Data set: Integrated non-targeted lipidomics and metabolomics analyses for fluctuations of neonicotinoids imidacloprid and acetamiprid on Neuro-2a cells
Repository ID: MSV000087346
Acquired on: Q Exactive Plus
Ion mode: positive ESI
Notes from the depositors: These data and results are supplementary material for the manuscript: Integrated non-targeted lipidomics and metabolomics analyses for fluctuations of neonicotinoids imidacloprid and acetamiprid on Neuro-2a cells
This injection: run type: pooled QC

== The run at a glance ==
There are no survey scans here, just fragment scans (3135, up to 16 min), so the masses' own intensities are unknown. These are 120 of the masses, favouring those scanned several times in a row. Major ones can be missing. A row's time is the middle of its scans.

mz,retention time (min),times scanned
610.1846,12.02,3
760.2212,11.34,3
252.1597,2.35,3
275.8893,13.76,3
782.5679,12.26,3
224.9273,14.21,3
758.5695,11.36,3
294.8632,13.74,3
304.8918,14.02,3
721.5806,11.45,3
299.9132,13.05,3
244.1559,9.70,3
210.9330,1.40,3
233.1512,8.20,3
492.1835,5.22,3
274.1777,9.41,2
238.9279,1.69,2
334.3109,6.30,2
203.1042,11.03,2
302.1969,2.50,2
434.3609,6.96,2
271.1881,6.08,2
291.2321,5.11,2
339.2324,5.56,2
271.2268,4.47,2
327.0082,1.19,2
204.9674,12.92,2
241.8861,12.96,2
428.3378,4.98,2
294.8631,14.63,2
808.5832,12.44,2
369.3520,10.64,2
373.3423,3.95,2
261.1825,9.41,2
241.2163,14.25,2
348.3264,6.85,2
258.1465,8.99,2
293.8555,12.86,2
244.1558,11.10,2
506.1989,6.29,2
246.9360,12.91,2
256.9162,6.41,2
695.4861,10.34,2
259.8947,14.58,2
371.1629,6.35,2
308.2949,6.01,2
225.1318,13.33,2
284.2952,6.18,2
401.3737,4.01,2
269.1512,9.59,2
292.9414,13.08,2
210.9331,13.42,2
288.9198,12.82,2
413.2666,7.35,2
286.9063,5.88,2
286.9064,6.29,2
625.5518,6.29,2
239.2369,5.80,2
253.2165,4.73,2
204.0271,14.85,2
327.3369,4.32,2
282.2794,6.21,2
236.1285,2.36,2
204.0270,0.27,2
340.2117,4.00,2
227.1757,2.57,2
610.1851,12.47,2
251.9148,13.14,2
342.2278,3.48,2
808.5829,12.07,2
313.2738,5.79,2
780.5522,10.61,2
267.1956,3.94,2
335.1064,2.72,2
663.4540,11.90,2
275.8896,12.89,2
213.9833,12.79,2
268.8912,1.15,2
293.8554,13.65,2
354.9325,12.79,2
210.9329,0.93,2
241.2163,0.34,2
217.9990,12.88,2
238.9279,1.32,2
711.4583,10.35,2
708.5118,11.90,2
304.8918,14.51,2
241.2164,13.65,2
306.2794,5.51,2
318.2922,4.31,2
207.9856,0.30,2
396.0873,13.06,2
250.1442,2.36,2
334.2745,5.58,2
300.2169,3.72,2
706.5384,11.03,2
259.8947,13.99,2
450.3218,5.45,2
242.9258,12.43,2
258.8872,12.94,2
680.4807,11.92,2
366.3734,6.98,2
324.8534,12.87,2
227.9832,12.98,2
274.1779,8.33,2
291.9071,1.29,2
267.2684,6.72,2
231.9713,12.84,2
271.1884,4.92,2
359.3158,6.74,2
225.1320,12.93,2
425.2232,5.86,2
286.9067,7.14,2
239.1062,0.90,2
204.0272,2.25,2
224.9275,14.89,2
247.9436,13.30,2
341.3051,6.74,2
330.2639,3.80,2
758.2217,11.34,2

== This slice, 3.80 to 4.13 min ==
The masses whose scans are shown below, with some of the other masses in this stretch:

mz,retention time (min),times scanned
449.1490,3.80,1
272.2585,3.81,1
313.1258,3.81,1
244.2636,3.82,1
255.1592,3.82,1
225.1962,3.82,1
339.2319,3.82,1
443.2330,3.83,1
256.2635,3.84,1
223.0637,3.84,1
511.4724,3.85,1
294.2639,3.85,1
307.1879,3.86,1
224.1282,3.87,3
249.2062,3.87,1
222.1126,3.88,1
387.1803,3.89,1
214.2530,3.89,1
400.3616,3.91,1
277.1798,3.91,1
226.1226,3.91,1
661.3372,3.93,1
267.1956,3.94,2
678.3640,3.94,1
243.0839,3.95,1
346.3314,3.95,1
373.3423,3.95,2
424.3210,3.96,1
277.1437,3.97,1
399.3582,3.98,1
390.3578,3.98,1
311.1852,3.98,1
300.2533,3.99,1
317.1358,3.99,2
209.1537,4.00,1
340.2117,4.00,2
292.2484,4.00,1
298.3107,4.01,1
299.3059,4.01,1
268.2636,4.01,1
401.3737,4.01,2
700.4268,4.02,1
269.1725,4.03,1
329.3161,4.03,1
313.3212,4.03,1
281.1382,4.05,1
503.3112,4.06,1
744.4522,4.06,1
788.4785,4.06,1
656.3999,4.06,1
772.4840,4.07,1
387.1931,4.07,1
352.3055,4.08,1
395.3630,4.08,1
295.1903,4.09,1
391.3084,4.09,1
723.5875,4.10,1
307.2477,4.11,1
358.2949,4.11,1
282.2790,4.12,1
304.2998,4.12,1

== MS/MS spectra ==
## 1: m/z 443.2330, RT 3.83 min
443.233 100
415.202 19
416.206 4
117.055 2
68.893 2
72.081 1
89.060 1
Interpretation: Best ion formula, uncertain: C28H31N2O3+.
Peak formulas, by exact mass:
  72.081: C4H10N+
  117.055: C5H9O3+
  415.202: C26H27N2O3+ loss of C2H4
  443.233: C28H31N2O3+ (precursor)

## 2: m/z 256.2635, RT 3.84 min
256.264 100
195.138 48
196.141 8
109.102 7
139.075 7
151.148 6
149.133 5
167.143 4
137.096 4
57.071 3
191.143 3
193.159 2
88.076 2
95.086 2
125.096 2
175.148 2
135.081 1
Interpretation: Best ion formula, uncertain: C16H34NO+. This ion alone may not settle the call.

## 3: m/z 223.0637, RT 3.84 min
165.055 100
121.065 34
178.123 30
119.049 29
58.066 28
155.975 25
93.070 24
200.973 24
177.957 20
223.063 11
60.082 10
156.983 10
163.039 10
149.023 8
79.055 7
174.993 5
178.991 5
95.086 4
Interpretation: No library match. Formula: undetermined. Low-mass fragments fit 121.065 C8H9O+, 93.070 C7H9+, 79.055 C6H7+.

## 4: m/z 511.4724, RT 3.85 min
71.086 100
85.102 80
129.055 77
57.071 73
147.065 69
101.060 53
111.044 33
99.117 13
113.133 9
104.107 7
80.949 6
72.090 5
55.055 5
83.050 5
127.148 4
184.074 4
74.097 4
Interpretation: Ion formula C32H63O4+; adduct and structure open. Class: Fatty Acyls.
Peak formulas, by exact mass:
  55.055: C4H7+
  57.071: C4H9+
  71.086: C5H11+
  83.050: C5H7O+
  85.102: C6H13+
  99.117: C7H15+
  101.060: C5H9O2+
  111.044: C6H7O2+
  113.133: C8H17+
  127.148: C9H19+
  129.055: C6H9O3+
  147.065: C6H11O4+

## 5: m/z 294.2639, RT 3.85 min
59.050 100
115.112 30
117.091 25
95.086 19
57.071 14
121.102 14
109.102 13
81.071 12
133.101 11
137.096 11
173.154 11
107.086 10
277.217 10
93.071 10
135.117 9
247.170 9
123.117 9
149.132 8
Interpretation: C15H36NO4+; most likely C15H32O4 as [M+NH4]+. No structure assigned.
Peak formulas, by exact mass:
  57.071: C4H9+
  59.050: C3H7O+
  81.071: C6H9+
  93.071: C7H9+
  95.086: C7H11+
  107.086: C8H11+
  109.102: C8H13+
  115.112: C7H15O+
  117.091: C6H13O2+
  121.102: C9H13+
  123.117: C9H15+
  133.101: C10H13+
  135.117: C10H15+
  137.096: C9H13O+
  149.132: C11H17+

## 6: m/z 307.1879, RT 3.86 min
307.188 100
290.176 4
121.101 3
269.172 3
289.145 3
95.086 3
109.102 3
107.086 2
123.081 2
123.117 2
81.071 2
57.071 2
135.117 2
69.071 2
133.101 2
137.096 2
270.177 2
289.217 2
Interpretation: C16H28NaO4+; most likely C16H28O4 as [M+Na]+. No structure assigned.
Peak formulas, by exact mass:
  57.071: C4H9+
  69.071: C5H9+
  81.071: C6H9+
  95.086: C7H11+
  107.086: C8H11+
  109.102: C8H13+ loss of C8H15NaO4
  121.101: C9H13+ loss of C7H15NaO4
  123.081: C8H11O+ loss of C8H17NaO3
  123.117: C9H15+ loss of C7H13NaO4
  133.101: C10H13+
  135.117: C10H15+ loss of C6H13NaO4
  137.096: C9H13O+ loss of C7H15NaO3
  307.188: C16H28NaO4+ (precursor)

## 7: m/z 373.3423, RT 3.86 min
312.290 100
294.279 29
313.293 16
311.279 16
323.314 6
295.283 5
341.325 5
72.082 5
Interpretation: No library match. Tentative formulas, best first: C21H45N2O3+, score 0.32.

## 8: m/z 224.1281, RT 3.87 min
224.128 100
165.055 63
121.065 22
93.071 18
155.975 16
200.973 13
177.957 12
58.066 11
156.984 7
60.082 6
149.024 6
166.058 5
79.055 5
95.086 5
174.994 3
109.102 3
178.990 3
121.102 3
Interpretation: Best ion formula, uncertain: C12H18NO3+.
Peak formulas, by exact mass:
  58.066: C3H8N+ loss of C9H10O3
  60.082: C3H10N+ loss of C9H8O3
  79.055: C6H7+ loss of C6H11NO3
  93.071: C7H9+ loss of C5H9NO3
  95.086: C7H11+ loss of C5H7NO3
  109.102: C8H13+ loss of C4H5NO3
  121.065: C8H9O+ loss of C4H9NO2
  121.102: C9H13+ loss of C3H5NO3
  165.055: C9H9O3+ loss of C3H9N
  224.128: C12H18NO3+ (precursor)

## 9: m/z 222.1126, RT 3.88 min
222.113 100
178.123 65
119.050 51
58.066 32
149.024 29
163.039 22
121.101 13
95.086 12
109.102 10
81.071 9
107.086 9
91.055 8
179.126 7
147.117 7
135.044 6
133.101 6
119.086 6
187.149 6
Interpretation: Ion formula C12H16NO3+; adduct and structure open.
Peak formulas, by exact mass:
  58.066: C3H8N+ loss of C9H8O3
  81.071: C6H9+ loss of C6H7NO3
  91.055: C7H7+ loss of C5H9NO3
  95.086: C7H11+ loss of C5H5NO3
  107.086: C8H11+ loss of C4H5NO3
  109.102: C8H13+ loss of C4H3NO3
  119.050: C8H7O+ loss of C4H9NO2
  119.086: C9H11+ loss of C3H5NO3
  121.101: C9H13+ loss of C3H3NO3
  133.101: C10H13+ loss of C2H3NO3
  135.044: C8H7O2+ loss of C4H9NO
  147.117: C11H15+ loss of CHNO3
  149.024: C8H5O3+ loss of C4H11N
  163.039: C9H7O3+ loss of C3H9N
  178.123: C11H16NO+ loss of CO2
  222.113: C12H16NO3+ (precursor)

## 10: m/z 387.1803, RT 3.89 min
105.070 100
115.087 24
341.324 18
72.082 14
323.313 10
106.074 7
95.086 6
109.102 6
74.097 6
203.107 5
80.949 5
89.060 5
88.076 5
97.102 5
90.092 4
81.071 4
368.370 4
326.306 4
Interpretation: Best ion formula, uncertain: C22H27O6+.
Peak formulas, by exact mass:
  81.071: C6H9+
  95.086: C7H11+
  97.102: C7H13+
  105.070: C8H9+
  109.102: C8H13+
  203.107: C13H15O2+ loss of C9H12O4
Possible structures for C22H26O6 [M+H]+ (probability):
  0.49 Cc1ccc(C2OC3COC(c4ccc(C)cc4)OC3C(C(O)CO)O2)cc1
  0.51 something else

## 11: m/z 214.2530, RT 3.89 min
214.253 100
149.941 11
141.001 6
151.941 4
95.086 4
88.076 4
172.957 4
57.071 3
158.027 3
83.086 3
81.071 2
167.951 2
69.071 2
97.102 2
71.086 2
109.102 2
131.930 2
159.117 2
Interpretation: Best ion formula, uncertain: C14H32N+.

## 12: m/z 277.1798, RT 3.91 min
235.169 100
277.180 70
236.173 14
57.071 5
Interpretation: C17H25O3+; most likely C17H24O3 as [M+H]+. No structure assigned.
Peak formulas, by exact mass:
  57.071: C4H9+
  235.169: C15H23O2+ loss of C2H2O
  277.180: C17H25O3+ (precursor)
Possible structures for C17H24O3 [M+H]+ (probability):
  0.37 (2,6-ditert-butyl-4-formylphenyl) acetate, CC(=O)Oc1c(C(C)(C)C)cc(C=O)cc1C(C)(C)C
  0.05 (3,6-ditert-butyl-2-formylphenyl) acetate, CC(=O)Oc1c(C(C)(C)C)ccc(C(C)(C)C)c1C=O
  0.04 (2,4-ditert-butyl-6-formylphenyl) acetate, CC(=O)Oc1c(C=O)cc(C(C)(C)C)cc1C(C)(C)C
  0.54 something else

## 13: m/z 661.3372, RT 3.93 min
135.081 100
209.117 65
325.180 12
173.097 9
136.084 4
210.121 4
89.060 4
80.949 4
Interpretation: [M+H]+ of C39H48O9; best candidate, uncertain: CC(C)(c1ccc(OCC(O)CO)cc1)c1ccc(OCC(O)COc2ccc(C(C)(C)c3ccc(OCC(O)CO)cc3)cc2)cc1. Class: Benzene and substituted derivatives.
Peak formulas, by exact mass:
  135.081: C9H11O+
  173.097: C12H13O+
  209.117: C12H17O3+
  325.180: C21H25O3+
Possible structures for C39H48O9 [M+H]+ (probability):
  0.66 CC(C)(c1ccc(OCC(O)CO)cc1)c1ccc(OCC(O)COc2ccc(C(C)(C)c3ccc(OCC(O)CO)cc3)cc2)cc1
  0.11 COC(O)COc1ccc(C(C)(C)c2ccc(OCC(O)COc3ccc(C(C)(C)c4ccc(OCC(O)OC)cc4)cc3)cc2)cc1
  0.23 something else

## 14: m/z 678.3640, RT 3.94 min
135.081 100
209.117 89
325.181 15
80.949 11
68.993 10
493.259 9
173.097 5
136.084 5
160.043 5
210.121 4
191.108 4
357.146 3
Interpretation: Comes out with scan 13, and the two masses fit one molecule, C39H48O9, as [M+H]+ there and [M+NH4]+ here. [M+NH4]+ of C39H48O9; best candidate, uncertain: CC(C)(c1ccc(OCC(O)CO)cc1)c1ccc(OCC(O)COc2ccc(C(C)(C)c3ccc(OCC(O)CO)cc3)cc2)cc1.
Peak formulas, by exact mass:
  135.081: C9H11O+
  173.097: C12H13O+
  209.117: C12H17O3+
  325.181: C21H25O3+
  493.259: C30H37O6+ loss of C9H15NO3
Possible structures for C39H48O9 [M+NH4]+ (probability):
  0.55 CC(C)(c1ccc(OCC(O)CO)cc1)c1ccc(OCC(O)COc2ccc(C(C)(C)c3ccc(OCC(O)CO)cc3)cc2)cc1
  0.09 COC(O)COc1ccc(C(C)(C)c2ccc(OCC(O)COc3ccc(C(C)(C)c4ccc(OCC(O)OC)cc4)cc3)cc2)cc1
  0.36 something else

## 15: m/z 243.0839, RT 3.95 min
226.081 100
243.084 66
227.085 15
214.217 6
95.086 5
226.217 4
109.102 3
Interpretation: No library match. Tentative formulas, best first: C15H15OS+, score 0.84.

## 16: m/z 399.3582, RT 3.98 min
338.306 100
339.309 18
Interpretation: Best ion formula, uncertain: C23H47N2O3+.
Peak formulas, by exact mass:
  338.306: C21H40NO2+ loss of C2H7NO
Possible structures for C23H46N2O3 [M+H]+ (probability):
  0.14 CCCCCCC(O)CC=CCCCCCCCC(=O)NCCC[N+](C)(C)[O-]
  0.86 something else

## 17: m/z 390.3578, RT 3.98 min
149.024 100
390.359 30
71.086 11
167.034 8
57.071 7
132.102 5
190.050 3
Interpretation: Ion formula C22H48NO4+; adduct and structure open.

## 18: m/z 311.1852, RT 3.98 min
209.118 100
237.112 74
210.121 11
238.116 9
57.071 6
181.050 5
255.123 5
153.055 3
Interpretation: C17H27O5+; most likely C17H26O5 as [M+H]+. No structure assigned.
Peak formulas, by exact mass:
  57.071: C4H9+
  181.050: C9H9O4+ loss of C8H18O
  209.118: C12H17O3+ loss of C5H10O2
  237.112: C13H17O4+ loss of C4H10O
  255.123: C13H19O5+ loss of C4H8

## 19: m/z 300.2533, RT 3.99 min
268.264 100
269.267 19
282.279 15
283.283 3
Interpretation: Best ion formula, uncertain: C17H34NO3+.

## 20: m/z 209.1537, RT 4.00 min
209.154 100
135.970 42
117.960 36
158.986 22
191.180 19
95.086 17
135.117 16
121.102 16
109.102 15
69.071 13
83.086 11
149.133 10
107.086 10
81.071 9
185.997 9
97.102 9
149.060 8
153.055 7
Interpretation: Ion formula C13H21O2+; adduct and structure open.
Peak formulas, by exact mass:
  69.071: C5H9+ loss of C8H12O2
  81.071: C6H9+ loss of C7H12O2
  83.086: C6H11+ loss of C7H10O2
  95.086: C7H11+ loss of C6H10O2
  97.102: C7H13+ loss of C6H8O2
  107.086: C8H11+ loss of C5H10O2
  109.102: C8H13+ loss of C5H8O2
  121.102: C9H13+ loss of C4H8O2
  135.117: C10H15+ loss of C3H6O2
  149.133: C11H17+ loss of C2H4O2
  209.154: C13H21O2+ (precursor)

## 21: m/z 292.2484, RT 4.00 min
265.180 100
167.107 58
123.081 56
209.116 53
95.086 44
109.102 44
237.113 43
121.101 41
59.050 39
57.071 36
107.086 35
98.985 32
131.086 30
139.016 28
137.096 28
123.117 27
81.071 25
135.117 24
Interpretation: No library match. Formula: undetermined. Low-mass fragments fit 81.071 C6H9+.

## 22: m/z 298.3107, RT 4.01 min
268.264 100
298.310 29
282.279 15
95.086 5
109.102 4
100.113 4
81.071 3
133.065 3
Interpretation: Ion formula C19H40NO+; adduct and structure open.
Peak formulas, by exact mass:
  95.086: C7H11+
  268.264: C17H34NO+ loss of C2H6
  282.279: C18H36NO+ loss of CH4
  298.310: C19H40NO+ (precursor)
Possible structures for C19H40NO [M]+ (probability):
  0.16 trimethyl(5-oxohexadecyl)azanium, CCCCCCCCCCCC(=O)CCCC[N+](C)(C)C
  0.84 something else

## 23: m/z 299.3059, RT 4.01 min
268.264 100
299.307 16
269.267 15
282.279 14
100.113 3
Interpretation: C18H39N2O+; most likely C18H38N2O as [M+H]+. No structure assigned.
Peak formulas, by exact mass:
  268.264: C17H34NO+ loss of CH5N
  282.279: C18H36NO+ loss of NH3
  299.307: C18H39N2O+ (precursor)
Possible structures for C18H38N2O [M+H]+ (probability):
  0.50 N-[3-(methylamino)propyl]tetradecanamide, CCCCCCCCCCCCCC(=O)NCCCNC
  0.50 something else

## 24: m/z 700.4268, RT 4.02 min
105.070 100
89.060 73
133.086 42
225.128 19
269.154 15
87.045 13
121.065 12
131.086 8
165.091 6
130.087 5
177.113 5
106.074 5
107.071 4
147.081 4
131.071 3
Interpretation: C36H62NO12+; most likely C36H58O12 as [M+NH4]+. No structure assigned.
Peak formulas, by exact mass:
  87.045: C4H7O2+
  89.060: C4H9O2+
  105.070: C8H9+
  107.071: C4H11O3+
  121.065: C8H9O+
  131.086: C10H11+
  133.086: C6H13O3+
  147.081: C10H11O+
  165.091: C10H13O2+
  177.113: C8H17O4+
  225.128: C16H17O+
  269.154: C18H21O2+
Possible structures for C36H58O12 [M+NH4]+ (probability):
  0.09 CC(c1ccccc1)c1ccc(OCCOCCOCCOCCOCCOCCOCCOCCOCCOCCOCCO)cc1 (in silico)
  0.04 OCCOCCOCCOCCOCCOCCOCCOCCOCCOCCOCCOc1ccc(CCc2ccccc2)cc1 (in silico)
  0.87 something else

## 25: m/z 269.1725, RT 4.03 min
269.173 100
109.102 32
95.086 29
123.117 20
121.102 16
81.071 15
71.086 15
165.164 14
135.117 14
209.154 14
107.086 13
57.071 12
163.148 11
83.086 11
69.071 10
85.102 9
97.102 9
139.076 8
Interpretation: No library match. Formula: undetermined. Low-mass fragments fit 97.102 C7H13+, 85.102 C6H13+, 83.086 C6H11+, 71.086 C5H11+, 69.071 C5H9+.

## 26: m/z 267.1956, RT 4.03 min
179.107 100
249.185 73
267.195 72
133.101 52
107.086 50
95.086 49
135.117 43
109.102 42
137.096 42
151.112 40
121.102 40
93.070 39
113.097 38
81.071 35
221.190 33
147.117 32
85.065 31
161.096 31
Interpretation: C16H27O3+; most likely C16H26O3 as [M+H]+. No structure assigned.
Peak formulas, by exact mass:
  81.071: C6H9+ loss of C10H18O3
  85.065: C5H9O+ loss of C11H18O2
  93.070: C7H9+ loss of C9H18O3
  95.086: C7H11+ loss of C9H16O3
  107.086: C8H11+ loss of C8H16O3
  109.102: C8H13+ loss of C8H14O3
  113.097: C7H13O+ loss of C9H14O2
  121.102: C9H13+ loss of C7H14O3
  133.101: C10H13+ loss of C6H14O3
  135.117: C10H15+ loss of C6H12O3
  137.096: C9H13O+ loss of C7H14O2
  147.117: C11H15+ loss of C5H12O3
  151.112: C10H15O+ loss of C6H12O2
  179.107: C11H15O2+ loss of C5H12O
  221.190: C15H25O+ loss of CH2O2
  249.185: C16H25O2+ loss of H2O
  267.195: C16H27O3+ (precursor)

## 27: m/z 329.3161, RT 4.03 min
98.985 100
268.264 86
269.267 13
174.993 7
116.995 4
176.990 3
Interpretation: C19H41N2O2+; most likely C19H40N2O2 as [M+H]+. No structure assigned.

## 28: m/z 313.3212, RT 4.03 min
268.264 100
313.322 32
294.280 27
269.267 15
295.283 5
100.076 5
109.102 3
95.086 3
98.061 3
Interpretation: [M+H]+ of C19H40N2O; probably N-[3-(dimethylamino)propyl]tetradecanamide, CCCCCCCCCCCCCC(=O)NCCCN(C)C or a near isomer. Class: Fatty Acyls.
Peak formulas, by exact mass:
  100.076: C5H10NO+
  268.264: C17H34NO+ loss of C2H7N
  313.322: C19H41N2O+ (precursor)

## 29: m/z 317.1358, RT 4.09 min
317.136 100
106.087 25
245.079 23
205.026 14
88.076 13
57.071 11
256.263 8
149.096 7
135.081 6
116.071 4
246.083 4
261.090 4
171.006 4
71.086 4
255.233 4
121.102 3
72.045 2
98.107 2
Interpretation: Best ion formula, uncertain: C16H22NaO5+.

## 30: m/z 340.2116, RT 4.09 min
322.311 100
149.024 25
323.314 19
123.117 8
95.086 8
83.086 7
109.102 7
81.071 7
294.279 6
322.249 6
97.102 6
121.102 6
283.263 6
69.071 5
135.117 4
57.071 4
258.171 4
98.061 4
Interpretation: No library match. Formula: undetermined. Low-mass fragments fit 123.117 C9H15+, 121.102 C9H13+, 109.102 C8H13+, 97.102 C7H13+, 95.086 C7H11+, 83.086 C6H11+, 81.071 C6H9+.

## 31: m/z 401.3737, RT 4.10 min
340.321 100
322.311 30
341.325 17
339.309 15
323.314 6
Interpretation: Tentatively CCCCCCC(O)CCCCCCCCCCC(=O)NCCC[N+](C)(C)[O-] or a related isomer (C23H48N2O3, [M+H]+). Class: Fatty Acyls.
Peak formulas, by exact mass:
  322.311: C21H40NO+
  340.321: C21H42NO2+ loss of C2H7NO

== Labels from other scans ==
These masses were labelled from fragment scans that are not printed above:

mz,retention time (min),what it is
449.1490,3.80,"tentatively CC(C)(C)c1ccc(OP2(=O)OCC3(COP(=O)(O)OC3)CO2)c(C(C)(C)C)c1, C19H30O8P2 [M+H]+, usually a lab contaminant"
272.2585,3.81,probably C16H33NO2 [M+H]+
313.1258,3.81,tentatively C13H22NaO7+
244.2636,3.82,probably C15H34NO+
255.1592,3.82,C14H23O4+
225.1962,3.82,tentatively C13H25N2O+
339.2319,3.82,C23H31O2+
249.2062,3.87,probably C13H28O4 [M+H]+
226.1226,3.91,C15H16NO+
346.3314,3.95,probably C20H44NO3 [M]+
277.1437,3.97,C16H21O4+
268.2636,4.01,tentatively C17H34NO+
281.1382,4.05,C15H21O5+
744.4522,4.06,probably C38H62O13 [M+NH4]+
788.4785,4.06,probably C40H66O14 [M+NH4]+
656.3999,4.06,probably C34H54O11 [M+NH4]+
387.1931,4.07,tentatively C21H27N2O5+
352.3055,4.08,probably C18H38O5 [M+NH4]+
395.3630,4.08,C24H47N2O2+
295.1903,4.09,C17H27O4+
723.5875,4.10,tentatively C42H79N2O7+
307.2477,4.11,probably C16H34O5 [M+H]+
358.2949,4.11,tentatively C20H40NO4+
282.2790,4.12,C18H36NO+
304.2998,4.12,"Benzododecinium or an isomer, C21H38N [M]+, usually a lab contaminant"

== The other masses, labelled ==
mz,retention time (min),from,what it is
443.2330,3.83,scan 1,tentatively C28H31N2O3+
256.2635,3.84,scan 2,tentatively C16H34NO+
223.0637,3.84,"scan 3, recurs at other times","not assigned (perhaps background, or a peak's tail)"
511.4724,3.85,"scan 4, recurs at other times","C32H63O4+ (perhaps background, or a peak's tail)"
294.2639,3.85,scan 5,probably C15H32O4 [M+NH4]+
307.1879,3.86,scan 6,probably C16H28O4 [M+Na]+
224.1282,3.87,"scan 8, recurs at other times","tentatively C12H18NO3+ (perhaps background, or a peak's tail)"
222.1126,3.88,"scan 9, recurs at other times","C12H16NO3+ (perhaps background, or a peak's tail)"
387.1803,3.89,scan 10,tentatively C22H27O6+
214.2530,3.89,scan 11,tentatively C14H32N+
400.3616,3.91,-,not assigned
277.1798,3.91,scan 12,probably C17H24O3 [M+H]+
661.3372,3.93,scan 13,"tentatively CC(C)(c1ccc(OCC(O)CO)cc1)c1ccc(OCC(O)COc2ccc(C(C)(C)c3ccc(OCC(O)CO)cc3)cc2)cc1, C39H48O9 [M+H]+, usually a lab contaminant"
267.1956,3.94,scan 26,probably C16H26O3 [M+H]+
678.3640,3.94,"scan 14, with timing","probably [M+NH4]+ of the molecule that gives 661.3372 (C39H48O9), usually a lab contaminant"
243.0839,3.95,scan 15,not assigned
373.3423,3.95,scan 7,not assigned
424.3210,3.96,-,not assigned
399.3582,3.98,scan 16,tentatively C23H47N2O3+
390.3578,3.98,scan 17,probably C22H48NO4+
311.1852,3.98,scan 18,probably C17H26O5 [M+H]+
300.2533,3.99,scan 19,tentatively C17H34NO3+
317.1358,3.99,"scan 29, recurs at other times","tentatively C16H22NaO5+ (perhaps background, or a peak's tail)"
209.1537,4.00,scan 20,C13H21O2+
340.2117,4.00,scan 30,not assigned
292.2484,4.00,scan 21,not assigned
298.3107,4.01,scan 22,C19H40NO+
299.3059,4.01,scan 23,probably C18H38N2O [M+H]+
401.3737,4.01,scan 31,"tentatively CCCCCCC(O)CCCCCCCCCCC(=O)NCCC[N+](C)(C)[O-] or an isomer, C23H48N2O3 [M+H]+"
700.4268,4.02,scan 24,probably C36H58O12 [M+NH4]+
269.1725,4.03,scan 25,not assigned
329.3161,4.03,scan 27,probably C19H40N2O2 [M+H]+
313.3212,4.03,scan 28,"likely N-[3-(dimethylamino)propyl]tetradecanamide or an isomer, C19H40N2O [M+H]+, usually a lab contaminant"
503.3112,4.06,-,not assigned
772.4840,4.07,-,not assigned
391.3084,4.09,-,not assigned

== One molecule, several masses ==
- At 3.93 min, 2 masses probably come from one molecule, tentatively CC(C)(c1ccc(OCC(O)CO)cc1)c1ccc(OCC(O)COc2ccc(C(C)(C)c3ccc(OCC(O)CO)cc3)cc2)cc1 (C39H48O9), usually a lab contaminant: 661.3372 [M+H]+ and 678.3640 [M+NH4]+.